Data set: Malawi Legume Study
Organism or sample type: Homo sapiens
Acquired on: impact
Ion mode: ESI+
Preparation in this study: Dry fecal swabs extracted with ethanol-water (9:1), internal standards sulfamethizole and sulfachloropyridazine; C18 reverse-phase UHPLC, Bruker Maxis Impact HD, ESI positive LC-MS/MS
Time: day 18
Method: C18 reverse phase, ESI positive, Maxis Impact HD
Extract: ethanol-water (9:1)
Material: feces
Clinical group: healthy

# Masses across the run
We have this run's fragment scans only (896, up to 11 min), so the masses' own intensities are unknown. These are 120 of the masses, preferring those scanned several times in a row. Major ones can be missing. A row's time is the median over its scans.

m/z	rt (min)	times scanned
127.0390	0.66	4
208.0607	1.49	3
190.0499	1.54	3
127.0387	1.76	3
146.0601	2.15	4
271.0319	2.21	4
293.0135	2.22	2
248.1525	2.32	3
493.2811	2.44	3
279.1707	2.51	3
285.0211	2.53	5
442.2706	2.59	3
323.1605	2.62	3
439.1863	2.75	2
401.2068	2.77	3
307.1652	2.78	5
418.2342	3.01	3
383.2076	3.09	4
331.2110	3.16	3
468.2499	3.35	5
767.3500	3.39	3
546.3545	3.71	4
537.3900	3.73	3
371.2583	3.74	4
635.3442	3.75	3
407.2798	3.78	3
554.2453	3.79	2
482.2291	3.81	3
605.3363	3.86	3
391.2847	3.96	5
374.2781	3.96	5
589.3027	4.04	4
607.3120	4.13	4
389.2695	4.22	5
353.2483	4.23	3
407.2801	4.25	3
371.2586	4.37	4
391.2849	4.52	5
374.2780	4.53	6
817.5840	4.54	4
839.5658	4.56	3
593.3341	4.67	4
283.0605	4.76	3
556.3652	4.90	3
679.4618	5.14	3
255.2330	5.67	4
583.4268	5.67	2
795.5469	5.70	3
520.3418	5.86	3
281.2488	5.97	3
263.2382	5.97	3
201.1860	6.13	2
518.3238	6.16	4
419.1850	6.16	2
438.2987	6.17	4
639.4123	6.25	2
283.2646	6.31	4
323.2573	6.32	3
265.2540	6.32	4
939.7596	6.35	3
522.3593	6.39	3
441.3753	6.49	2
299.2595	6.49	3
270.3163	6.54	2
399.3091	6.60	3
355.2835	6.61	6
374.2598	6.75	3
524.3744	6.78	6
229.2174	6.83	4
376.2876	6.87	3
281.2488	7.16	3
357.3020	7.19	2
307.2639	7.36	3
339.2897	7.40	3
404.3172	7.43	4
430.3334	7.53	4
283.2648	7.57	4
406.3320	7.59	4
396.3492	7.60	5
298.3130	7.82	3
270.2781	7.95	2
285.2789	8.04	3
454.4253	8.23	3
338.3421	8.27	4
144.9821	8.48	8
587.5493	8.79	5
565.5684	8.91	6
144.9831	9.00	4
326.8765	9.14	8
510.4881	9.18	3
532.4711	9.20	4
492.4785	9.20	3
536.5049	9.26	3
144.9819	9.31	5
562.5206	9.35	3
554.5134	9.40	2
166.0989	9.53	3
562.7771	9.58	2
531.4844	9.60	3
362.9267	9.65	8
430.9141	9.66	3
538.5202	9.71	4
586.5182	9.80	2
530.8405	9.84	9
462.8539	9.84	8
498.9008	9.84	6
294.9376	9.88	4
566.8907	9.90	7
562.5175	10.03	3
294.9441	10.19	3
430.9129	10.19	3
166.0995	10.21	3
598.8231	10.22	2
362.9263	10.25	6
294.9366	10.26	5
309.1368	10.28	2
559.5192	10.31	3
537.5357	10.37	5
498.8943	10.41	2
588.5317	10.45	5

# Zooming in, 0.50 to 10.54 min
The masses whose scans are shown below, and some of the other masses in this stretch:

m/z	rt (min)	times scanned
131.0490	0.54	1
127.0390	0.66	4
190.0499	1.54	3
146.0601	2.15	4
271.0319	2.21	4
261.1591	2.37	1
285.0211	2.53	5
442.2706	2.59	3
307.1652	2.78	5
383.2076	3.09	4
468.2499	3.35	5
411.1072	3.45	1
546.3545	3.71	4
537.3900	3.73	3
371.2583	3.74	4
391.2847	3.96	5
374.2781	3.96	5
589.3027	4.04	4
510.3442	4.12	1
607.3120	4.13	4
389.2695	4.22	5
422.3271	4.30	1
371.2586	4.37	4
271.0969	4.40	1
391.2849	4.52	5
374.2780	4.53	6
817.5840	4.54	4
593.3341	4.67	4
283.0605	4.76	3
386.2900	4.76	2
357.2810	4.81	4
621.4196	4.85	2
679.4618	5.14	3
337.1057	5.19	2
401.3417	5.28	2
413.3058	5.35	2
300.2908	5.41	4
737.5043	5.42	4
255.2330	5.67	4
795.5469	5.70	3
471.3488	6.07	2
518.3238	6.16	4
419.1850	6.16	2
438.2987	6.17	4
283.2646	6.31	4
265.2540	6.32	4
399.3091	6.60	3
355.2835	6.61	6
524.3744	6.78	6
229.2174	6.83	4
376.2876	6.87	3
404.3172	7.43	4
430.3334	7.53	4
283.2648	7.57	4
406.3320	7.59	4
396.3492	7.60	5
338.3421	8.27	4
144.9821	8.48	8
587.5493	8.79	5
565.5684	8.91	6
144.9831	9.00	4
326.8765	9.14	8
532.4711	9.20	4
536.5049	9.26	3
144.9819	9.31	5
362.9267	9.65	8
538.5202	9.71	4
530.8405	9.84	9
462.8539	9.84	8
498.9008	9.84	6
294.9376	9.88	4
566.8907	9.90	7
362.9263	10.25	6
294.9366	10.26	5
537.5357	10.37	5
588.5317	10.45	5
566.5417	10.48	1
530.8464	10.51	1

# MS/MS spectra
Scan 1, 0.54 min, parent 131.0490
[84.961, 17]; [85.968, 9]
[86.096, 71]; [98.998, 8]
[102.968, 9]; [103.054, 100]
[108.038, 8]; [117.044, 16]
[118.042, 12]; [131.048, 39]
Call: Losses from the precursor: CO to 103.054. By mass alone: 117.044 C7H5N2+, 103.054 C8H7+. No confident formula. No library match.

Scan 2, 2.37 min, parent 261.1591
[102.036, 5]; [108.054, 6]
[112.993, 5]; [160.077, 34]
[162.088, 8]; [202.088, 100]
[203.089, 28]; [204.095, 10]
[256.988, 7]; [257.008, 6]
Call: Likely formula C15H20N2O2 ([M+H]+, ion C15H21N2O2+). (p = 0.79).
Peak assignments:
- 202.088 C12H12NO2+ (loss of C3H9N)
- 160.077 C10H10NO+

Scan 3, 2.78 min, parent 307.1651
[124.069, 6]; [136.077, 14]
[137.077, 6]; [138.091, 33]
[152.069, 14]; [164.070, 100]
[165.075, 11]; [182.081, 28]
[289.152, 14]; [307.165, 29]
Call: Composition C16H23N2O4+; not identified further. (p = 0.99).
Peak assignments:
- 307.165 precursor
- 182.081 C9H12NO3+
- 164.070 C9H10NO2+
- 152.069 C8H10NO2+
- 138.091 C8H12NO+
- 136.077 C8H10NO+

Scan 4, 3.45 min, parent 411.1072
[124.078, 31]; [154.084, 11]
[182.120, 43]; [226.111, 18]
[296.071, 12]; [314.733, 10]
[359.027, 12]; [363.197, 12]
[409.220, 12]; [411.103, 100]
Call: Best ion formula, uncertain: C20H20NaO8+. Another ion of the same compound would help confirm this. Some main peaks are unassigned, so the spectrum may be mixed.

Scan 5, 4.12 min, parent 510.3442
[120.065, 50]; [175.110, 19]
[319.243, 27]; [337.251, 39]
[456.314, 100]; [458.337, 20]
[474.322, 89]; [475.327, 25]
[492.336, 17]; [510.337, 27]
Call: Composition C28H48NO7+; not identified further. (p = 0.99). Likely class: Steroids and steroid derivatives.
Peak assignments:
- 510.337 precursor
- 492.336 C28H46NO6+ (loss of H2O)
- 474.322 C28H44NO5+ (loss of 2 H2O)
- 456.314 C28H42NO4+ (loss of 3 H2O)
- 120.065 C4H10NO3+

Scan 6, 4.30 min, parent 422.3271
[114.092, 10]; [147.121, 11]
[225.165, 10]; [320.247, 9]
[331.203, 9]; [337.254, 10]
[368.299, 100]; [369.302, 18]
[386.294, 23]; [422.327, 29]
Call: Best ion formula, uncertain: C25H44NO4+.

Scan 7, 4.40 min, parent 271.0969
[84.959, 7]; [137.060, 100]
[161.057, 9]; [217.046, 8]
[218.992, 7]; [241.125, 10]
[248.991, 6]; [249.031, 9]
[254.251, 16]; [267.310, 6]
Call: Composition C16H15O4+; not identified further. (p = 0.96).
Peak assignments:
- 137.060 C8H9O2+

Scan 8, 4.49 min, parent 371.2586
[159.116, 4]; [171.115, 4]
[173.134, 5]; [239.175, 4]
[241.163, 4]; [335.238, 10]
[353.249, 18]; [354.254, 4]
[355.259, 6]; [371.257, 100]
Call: Composition C24H35O3+; not identified further. Possibly formed in the source.

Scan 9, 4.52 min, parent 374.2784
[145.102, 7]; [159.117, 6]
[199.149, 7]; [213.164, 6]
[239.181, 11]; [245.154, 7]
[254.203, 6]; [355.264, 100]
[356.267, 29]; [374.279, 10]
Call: Ranked ion formulas (unconfirmed): C22H36N3O2+ 0.74. The first would be C22H35N3O2 as [M+H]+. Assuming C22H36N3O2+: assigned ions: 245.154 C16H21O2+, 239.181 C18H23+, 213.164 C16H21+, 199.149 C15H19+, 159.117 C12H15+, 145.102 C11H13+. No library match.

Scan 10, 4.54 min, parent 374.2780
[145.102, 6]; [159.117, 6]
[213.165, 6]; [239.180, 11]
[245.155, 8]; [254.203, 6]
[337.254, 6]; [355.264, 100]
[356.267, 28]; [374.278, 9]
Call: Ranked ion formulas (unconfirmed): C22H36N3O2+ 0.72. The first would be C22H35N3O2 as [M+H]+. Assuming C22H36N3O2+: peaks explained: 245.155 C16H21O2+, 239.180 C18H23+, 213.165 C16H21+, 159.117 C12H15+, 145.102 C11H13+. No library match.

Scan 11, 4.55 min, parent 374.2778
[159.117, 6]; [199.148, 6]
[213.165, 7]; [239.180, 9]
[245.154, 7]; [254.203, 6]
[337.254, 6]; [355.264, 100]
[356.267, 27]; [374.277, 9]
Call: Ranked ion formulas (unconfirmed): C22H36N3O2+ 0.67. The first would be C22H35N3O2 as [M+H]+. Assuming C22H36N3O2+: assigned ions: 245.154 C16H21O2+, 239.180 C18H23+, 213.165 C16H21+, 199.148 C15H19+, 159.117 C12H15+. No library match.

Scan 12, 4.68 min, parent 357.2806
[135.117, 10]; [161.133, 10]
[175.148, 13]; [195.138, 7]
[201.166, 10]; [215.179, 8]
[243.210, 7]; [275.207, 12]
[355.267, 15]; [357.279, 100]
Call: Best ion formula, uncertain: C24H37O2+.

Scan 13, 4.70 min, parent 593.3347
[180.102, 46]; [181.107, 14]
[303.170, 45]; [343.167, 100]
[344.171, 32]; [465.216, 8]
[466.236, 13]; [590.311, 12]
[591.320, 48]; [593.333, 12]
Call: Tentatively Urobilinogen, CCC1=C(C)C(Cc2[nH]c(Cc3[nH]c(CC4NC(=O)C(C)=C4CC)c(C)c3CCC(=O)O)c(CCC(=O)O)c2C)NC1=O (C33H44N4O6, [M+H]+). (p = 0.58). Likely class: Tetrapyrroles and derivatives.
Peak assignments:
- 593.333 precursor
- 343.167 C19H23N2O4+
- 303.170 C17H23N2O3+
- 180.102 C10H14NO2+
Possible structures for C33H44N4O6 [M+H]+ (probability):
- Urobilinogen, CCC1=C(C)C(Cc2[nH]c(Cc3[nH]c(CC4NC(=O)C(C)=C4CC)c(C)c3CCC(=O)O)c(CCC(=O)O)c2C)NC1=O (58%)
- CCC1=C(C)C(Cc2[nH]c(Cc3[nH]c(CC4NC(=O)C(CC)=C4C)c(C)c3CCC(=O)O)c(CCC(=O)O)c2C)NC1=O (5%)
- other (37%)

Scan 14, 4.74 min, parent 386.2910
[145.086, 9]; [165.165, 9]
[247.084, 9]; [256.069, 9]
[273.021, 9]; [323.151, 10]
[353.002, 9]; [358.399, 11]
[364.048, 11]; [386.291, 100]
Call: Composition C21H40NO5+; not identified further. This scan alone may not settle the call.

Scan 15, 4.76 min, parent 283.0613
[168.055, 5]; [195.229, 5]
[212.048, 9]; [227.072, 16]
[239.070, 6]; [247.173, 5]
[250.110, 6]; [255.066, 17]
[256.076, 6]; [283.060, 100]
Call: Best ion formula, uncertain: C16H11O5+.

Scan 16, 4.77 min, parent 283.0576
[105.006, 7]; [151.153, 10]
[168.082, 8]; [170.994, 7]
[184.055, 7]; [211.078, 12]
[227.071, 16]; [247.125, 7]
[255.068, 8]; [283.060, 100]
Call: No confident formula. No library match.

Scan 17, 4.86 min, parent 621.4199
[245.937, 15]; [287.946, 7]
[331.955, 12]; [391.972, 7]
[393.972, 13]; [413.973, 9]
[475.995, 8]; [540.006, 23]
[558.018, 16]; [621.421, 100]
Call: Composition C30H62NaO11+; not identified further. Another ion of the same compound would help confirm this.

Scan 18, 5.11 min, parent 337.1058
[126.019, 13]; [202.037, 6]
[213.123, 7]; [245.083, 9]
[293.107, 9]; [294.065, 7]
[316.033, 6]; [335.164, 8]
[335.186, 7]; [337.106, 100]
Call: Composition C20H17O5+; not identified further. This scan alone may not settle the call.

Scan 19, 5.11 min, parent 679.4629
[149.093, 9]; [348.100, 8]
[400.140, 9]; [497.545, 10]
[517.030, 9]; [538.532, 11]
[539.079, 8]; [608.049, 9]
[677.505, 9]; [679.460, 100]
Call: Best ion formula, uncertain: C33H68NaO12+. Another ion of the same compound would help confirm this.

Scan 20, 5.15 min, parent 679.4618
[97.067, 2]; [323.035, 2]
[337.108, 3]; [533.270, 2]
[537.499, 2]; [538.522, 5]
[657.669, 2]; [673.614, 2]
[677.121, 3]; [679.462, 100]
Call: Best ion formula, uncertain: C33H68NaO12+. Another ion of the same compound would help confirm this.

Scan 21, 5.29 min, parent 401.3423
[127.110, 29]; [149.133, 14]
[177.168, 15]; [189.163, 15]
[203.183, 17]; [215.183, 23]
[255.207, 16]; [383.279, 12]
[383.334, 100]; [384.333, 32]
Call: Composition C27H45O2+; not identified further. Some main peaks are unassigned, so the spectrum may be mixed.

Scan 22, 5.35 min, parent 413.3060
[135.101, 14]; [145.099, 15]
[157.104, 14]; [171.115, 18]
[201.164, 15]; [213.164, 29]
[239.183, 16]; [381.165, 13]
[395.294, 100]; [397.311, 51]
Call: Losses from the precursor: H2O to 395.294. Ranked ion formulas (unconfirmed): C27H41O3+ 0.93. Assuming C27H41O3+: assigned ions: 395.294 C27H39O2+, 213.164 C16H21+, 201.164 C15H21+, 135.101 C6H15O3+. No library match.

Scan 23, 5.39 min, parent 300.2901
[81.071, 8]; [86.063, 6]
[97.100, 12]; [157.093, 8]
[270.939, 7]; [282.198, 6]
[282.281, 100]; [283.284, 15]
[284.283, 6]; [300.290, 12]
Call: Likely formula C18H37NO2 ([M+H]+, ion C18H38NO2+). (p = 0.78).
Peak assignments:
- 300.290 precursor
- 282.281 C18H36NO+ (loss of H2O)
- 97.100 C7H13+
- 81.071 C6H9+

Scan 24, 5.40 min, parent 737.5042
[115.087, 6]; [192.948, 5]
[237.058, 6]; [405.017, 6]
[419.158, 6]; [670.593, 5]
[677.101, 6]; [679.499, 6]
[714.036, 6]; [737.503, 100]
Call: Composition C36H74NaO13+; not identified further. Another ion of the same compound would help confirm this.

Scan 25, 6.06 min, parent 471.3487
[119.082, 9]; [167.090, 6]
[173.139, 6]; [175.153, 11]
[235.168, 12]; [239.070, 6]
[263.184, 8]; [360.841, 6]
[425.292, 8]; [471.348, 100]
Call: Best ion formula, uncertain: C30H47O4+. This scan alone may not settle the call.

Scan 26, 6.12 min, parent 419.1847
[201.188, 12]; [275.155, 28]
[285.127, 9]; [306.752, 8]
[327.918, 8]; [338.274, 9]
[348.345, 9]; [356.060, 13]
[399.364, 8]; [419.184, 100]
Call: Best ion formula, uncertain: C24H28NaO5+. Another ion of the same compound would help confirm this.

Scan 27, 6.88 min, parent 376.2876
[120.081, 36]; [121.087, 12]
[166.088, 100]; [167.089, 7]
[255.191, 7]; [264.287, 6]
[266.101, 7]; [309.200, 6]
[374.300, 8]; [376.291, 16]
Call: Tentatively N-Tetradecanoylphenylalanine, CCCCCCCCCCCCCC(=O)NC(Cc1ccccc1)C(=O)O or a related isomer (C23H37NO3, [M+H]+). This scan alone may not settle the call. (p = 0.67).
Peak assignments:
- 166.088 C9H12NO2+
- 120.081 C8H10N+
Possible structures for C23H37NO3 [M+H]+ (probability):
- N-Tetradecanoylphenylalanine, CCCCCCCCCCCCCC(=O)NC(Cc1ccccc1)C(=O)O (18%)
- other (82%)

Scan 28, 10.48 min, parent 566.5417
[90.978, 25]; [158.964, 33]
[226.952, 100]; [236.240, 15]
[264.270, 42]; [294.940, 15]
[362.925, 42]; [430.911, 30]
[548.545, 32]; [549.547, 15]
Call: Likely inorganic or metal-containing ion. (p = 0.80)

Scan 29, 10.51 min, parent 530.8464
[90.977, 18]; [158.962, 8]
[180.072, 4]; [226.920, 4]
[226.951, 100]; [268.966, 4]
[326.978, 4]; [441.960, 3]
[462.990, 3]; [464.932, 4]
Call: Likely inorganic or metal-containing ion. (p = 0.80)

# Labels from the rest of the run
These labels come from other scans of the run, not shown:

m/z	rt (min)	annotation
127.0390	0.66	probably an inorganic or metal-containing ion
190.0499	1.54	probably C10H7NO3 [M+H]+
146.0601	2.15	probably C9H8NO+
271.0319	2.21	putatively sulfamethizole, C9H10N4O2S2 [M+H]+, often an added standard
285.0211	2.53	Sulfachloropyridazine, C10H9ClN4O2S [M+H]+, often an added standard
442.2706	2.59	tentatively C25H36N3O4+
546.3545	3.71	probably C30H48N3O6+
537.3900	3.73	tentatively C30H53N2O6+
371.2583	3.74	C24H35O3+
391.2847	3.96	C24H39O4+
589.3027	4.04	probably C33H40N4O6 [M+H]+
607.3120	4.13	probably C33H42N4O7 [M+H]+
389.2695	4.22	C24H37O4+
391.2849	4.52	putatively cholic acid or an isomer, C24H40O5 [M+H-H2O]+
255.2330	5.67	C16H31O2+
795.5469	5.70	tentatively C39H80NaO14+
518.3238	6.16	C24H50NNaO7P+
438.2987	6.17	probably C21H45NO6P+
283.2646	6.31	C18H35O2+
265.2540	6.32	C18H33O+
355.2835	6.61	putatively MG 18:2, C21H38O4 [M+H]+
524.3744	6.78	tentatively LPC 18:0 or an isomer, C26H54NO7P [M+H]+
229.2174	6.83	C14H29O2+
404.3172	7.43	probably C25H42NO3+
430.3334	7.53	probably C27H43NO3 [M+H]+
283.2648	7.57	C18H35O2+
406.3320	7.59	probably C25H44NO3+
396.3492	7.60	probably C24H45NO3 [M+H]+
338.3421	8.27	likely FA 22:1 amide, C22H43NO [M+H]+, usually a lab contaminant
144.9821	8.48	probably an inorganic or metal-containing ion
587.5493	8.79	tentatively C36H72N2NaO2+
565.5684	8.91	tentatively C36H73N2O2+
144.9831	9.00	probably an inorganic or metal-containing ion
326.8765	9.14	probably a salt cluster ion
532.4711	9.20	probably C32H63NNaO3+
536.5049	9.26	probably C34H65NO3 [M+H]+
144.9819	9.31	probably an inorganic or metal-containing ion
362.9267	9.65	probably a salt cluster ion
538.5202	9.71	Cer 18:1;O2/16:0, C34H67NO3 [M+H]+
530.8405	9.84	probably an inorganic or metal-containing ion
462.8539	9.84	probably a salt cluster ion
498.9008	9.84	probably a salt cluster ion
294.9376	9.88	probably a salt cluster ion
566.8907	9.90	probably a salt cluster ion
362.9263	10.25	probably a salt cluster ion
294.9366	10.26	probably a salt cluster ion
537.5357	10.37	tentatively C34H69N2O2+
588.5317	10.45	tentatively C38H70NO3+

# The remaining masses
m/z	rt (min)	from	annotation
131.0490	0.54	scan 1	unassigned
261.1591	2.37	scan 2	probably C15H20N2O2 [M+H]+
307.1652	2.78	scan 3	C16H23N2O4+
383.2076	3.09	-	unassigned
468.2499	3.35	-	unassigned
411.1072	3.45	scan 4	tentatively C20H20NaO8+ (the spectrum may be mixed)
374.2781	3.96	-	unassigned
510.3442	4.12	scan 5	C28H48NO7+
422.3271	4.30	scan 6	tentatively C25H44NO4+
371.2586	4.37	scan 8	probably C24H35O3+
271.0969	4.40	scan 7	C16H15O4+
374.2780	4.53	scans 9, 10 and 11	unassigned
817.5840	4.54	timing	probably [2M+H]+ of the molecule that gives 391.2849 (putatively cholic acid or an isomer)
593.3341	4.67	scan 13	tentatively Urobilinogen, C33H44N4O6 [M+H]+
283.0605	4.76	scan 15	tentatively C16H11O5+
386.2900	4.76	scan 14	probably C21H40NO5+
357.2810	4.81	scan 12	tentatively C24H37O2+
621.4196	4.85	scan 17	probably C30H62NaO11+
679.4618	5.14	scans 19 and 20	tentatively C33H68NaO12+
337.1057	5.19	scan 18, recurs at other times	probably C20H17O5+ (perhaps background, or a peak's tail)
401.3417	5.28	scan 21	probably C27H45O2+ (the spectrum may be mixed)
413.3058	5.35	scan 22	unassigned
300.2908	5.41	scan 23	probably C18H37NO2 [M+H]+
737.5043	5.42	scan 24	probably C36H74NaO13+
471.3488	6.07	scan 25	tentatively C30H47O4+
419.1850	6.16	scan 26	tentatively C24H28NaO5+
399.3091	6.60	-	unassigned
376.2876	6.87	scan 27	tentatively N-Tetradecanoylphenylalanine or an isomer, C23H37NO3 [M+H]+
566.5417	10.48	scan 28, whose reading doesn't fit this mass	unassigned
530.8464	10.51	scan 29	probably an inorganic or metal-containing ion

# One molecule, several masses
- At 4.52 min, 2 masses probably come from one molecule, putatively cholic acid or an isomer (C24H40O5): 391.2849 [M+H-H2O]+ and 817.5840 [2M+H]+.